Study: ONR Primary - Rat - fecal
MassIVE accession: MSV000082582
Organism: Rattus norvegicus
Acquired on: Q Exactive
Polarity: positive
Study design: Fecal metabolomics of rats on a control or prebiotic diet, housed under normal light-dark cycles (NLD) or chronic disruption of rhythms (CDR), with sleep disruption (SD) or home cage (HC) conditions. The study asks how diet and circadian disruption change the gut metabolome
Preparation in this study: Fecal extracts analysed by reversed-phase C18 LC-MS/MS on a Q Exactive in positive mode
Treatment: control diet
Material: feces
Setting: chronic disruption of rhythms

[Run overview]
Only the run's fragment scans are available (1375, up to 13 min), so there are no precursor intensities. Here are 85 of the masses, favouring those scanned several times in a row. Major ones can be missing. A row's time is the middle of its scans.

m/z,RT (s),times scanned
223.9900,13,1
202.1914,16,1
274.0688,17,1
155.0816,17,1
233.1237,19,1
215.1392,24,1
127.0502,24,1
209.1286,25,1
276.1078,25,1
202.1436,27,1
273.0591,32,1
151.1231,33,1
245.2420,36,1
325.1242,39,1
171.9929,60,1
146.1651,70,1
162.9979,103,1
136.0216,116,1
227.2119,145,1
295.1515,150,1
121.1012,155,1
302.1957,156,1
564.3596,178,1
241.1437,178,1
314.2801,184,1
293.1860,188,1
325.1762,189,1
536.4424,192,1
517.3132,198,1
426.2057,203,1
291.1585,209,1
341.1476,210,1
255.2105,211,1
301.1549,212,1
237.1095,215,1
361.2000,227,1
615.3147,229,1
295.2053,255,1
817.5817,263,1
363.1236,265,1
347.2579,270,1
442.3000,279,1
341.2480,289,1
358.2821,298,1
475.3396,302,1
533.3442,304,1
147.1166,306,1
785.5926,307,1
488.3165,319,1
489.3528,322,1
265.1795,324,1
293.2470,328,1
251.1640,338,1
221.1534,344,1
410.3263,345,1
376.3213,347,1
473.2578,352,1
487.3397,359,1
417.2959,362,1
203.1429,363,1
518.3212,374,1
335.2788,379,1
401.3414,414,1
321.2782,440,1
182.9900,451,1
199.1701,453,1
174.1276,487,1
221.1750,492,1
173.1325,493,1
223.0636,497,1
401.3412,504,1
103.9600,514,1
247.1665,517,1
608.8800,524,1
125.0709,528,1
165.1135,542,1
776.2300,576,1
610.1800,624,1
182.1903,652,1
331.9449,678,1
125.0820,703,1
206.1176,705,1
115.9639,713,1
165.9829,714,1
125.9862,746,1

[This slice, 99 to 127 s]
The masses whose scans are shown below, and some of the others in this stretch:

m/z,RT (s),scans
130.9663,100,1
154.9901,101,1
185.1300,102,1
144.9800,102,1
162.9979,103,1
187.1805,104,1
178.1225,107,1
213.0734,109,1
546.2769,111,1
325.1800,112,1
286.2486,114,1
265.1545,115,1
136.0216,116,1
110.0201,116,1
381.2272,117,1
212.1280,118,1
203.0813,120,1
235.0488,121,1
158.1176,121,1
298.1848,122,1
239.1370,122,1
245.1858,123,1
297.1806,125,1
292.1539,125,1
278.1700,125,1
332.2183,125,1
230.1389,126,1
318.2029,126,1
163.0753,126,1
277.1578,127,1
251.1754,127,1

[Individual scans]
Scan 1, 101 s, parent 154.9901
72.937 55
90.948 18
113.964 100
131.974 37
Reads as inorganic or metal-containing ion. Confidence 0.80.

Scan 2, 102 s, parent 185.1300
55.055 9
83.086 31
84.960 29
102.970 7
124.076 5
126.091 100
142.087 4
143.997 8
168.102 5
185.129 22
C9H17N2O2+; most likely C9H16N2O2 as [M+H]+. No structure assigned. Confidence 0.85.
Peak assignments: 55.055 = C4H7+; 83.086 = C6H11+; 124.076 = C7H10NO+ loss of C2H7NO; 126.091 = C7H12NO+ loss of C2H5NO; 142.087 = C7H12NO2+ loss of C2H5N; 168.102 = C9H14NO2+ loss of NH3; 185.129 = C9H17N2O2+ (precursor)

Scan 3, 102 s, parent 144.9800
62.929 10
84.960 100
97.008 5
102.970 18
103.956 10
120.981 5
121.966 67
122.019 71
Reads as inorganic or metal-containing ion. Confidence 0.80.

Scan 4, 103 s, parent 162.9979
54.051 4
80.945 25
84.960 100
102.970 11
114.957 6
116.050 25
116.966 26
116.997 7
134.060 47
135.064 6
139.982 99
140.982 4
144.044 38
Reads as inorganic or metal-containing ion. Confidence 0.80.

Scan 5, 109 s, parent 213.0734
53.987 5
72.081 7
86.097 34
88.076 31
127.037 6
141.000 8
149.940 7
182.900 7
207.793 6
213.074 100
No confident match or formula.

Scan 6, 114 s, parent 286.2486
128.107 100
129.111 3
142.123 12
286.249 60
C15H32N3O2+; most likely C15H31N3O2 as [M+H]+. No structure assigned. This scan alone may not settle the call. Confidence 0.78.
Ranked candidates for C15H31N3O2 [M+H]+: CCCC(=O)NCCCCNCCCNC(=O)CCC (in silico) (8%); CC(C)C(=O)NCCCCNCCCNC(=O)C(C)C (in silico) (5%); other (87%)
Peak assignments: 128.107 = C7H14NO+; 142.123 = C8H16NO+; 286.249 = C15H32N3O2+ (precursor)

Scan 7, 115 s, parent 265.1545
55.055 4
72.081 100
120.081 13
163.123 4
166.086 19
[M+H]+ of C14H20N2O3; a weak lead is Valylphenylalanine, CC(C)C(N)C(=O)NC(Cc1ccccc1)C(=O)O or something close to it. Confidence 0.58.
Peak assignments: 72.081 = C4H10N+; 120.081 = C8H10N+; 166.086 = C9H12NO2+ loss of C5H9NO

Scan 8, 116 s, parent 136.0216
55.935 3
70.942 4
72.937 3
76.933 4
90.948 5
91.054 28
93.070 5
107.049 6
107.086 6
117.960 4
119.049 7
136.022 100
Reads as inorganic or metal-containing ion. This scan alone may not settle the call. Confidence 0.78.

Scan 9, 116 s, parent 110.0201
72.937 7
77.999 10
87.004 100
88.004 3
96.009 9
Reads as inorganic or metal-containing ion. This scan alone may not settle the call. Confidence 0.90.

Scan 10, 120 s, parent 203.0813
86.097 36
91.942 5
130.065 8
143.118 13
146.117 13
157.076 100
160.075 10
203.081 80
C11H11N2O2+; most likely C11H10N2O2 as [M+H]+. No structure assigned. Confidence 0.87.
Peak assignments: 130.065 = C9H8N+ loss of C2H3NO2; 157.076 = C10H9N2+ loss of CH2O2; 160.075 = C10H10NO+ loss of HNCO; 203.081 = C11H11N2O2+ (precursor)

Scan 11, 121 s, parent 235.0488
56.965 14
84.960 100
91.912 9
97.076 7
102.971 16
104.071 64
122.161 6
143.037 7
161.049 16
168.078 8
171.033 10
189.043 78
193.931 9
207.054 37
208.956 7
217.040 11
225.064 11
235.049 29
Probably not a sample metabolite as such: calcium adduct ion, CaC7H15O6+. Confidence 0.77.

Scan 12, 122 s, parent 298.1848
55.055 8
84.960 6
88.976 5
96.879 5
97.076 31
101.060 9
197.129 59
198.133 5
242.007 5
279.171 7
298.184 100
Fragments with one fitting formula: 101.060 C5H9O2+, 97.076 C5H9N2+, 55.055 C4H7+.

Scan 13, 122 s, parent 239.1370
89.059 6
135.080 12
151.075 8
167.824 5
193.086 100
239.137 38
Fragments with one fitting formula: 135.080 C9H11O+, 89.059 C4H9O2+.

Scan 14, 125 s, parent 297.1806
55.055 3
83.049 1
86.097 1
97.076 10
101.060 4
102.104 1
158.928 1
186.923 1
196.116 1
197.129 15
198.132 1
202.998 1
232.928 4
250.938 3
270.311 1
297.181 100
Tentative composition C15H25N2O4+. Confidence 0.63.
Peak assignments: 55.055 = C4H7+; 83.049 = C5H7O+; 86.097 = C5H12N+; 97.076 = C5H9N2+; 101.060 = C5H9O2+; 197.129 = C10H17N2O2+; 297.181 = C15H25N2O4+ (precursor)

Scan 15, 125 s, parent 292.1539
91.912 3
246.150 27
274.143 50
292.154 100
C16H22NO4+; most likely C16H21NO4 as [M+H]+. No structure assigned. Confidence 0.89.
Peak assignments: 274.143 = C16H20NO3+ loss of H2O; 292.154 = C16H22NO4+ (precursor)

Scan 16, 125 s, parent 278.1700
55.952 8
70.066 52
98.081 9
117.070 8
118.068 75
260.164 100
Fragments with one fitting formula: 117.070 C9H9+, 70.066 C4H8N+. Often a marker: 70.066 (proline immonium); isomers are possible.

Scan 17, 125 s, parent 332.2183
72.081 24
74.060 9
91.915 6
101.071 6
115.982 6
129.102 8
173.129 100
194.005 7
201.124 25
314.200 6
C15H30N3O5+; most likely C15H29N3O5 as [M+H]+. No structure assigned. Confidence 0.98. Class: Carboxylic acids and derivatives.
Ranked candidates for C15H29N3O5 [M+H]+: Thr-Val-Leu, CC(C)CC(NC(=O)C(NC(=O)C(N)C(C)O)C(C)C)C(=O)O (21%); Thr-Val-Ile, CCC(C)C(NC(=O)C(NC(=O)C(N)C(C)O)C(C)C)C(=O)O (9%); other (70%)
Peak assignments: 72.081 = C4H10N+; 74.060 = C3H8NO+; 101.071 = C4H9N2O+; 129.102 = C6H13N2O+; 173.129 = C8H17N2O2+; 201.124 = C9H17N2O3+

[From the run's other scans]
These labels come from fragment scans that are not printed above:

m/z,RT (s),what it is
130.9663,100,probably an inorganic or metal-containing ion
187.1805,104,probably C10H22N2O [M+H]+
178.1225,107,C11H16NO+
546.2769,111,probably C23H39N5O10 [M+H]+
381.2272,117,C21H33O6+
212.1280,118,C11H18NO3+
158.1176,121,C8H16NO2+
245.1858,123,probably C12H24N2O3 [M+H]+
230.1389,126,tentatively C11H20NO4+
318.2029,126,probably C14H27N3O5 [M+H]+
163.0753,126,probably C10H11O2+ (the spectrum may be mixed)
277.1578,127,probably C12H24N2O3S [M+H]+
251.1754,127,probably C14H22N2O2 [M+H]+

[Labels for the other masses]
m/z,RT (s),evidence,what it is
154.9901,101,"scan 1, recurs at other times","probably an inorganic or metal-containing ion (perhaps background, or a peak's tail)"
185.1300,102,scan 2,probably C9H16N2O2 [M+H]+
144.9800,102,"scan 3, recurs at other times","probably an inorganic or metal-containing ion (perhaps background, or a peak's tail)"
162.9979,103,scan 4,probably an inorganic or metal-containing ion
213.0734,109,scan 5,no label
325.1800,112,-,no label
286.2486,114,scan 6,probably C15H31N3O2 [M+H]+
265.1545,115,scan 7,"tentatively Valylphenylalanine or an isomer, C14H20N2O3 [M+H]+"
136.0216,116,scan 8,probably an inorganic or metal-containing ion
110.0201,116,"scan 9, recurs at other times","probably an inorganic or metal-containing ion (perhaps background, or a peak's tail)"
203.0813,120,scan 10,probably C11H10N2O2 [M+H]+
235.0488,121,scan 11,probably a calcium adduct ion
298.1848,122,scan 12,no label
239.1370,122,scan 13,no label
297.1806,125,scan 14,tentatively C15H25N2O4+
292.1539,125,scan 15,probably C16H21NO4 [M+H]+
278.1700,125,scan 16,no label
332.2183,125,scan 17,probably C15H29N3O5 [M+H]+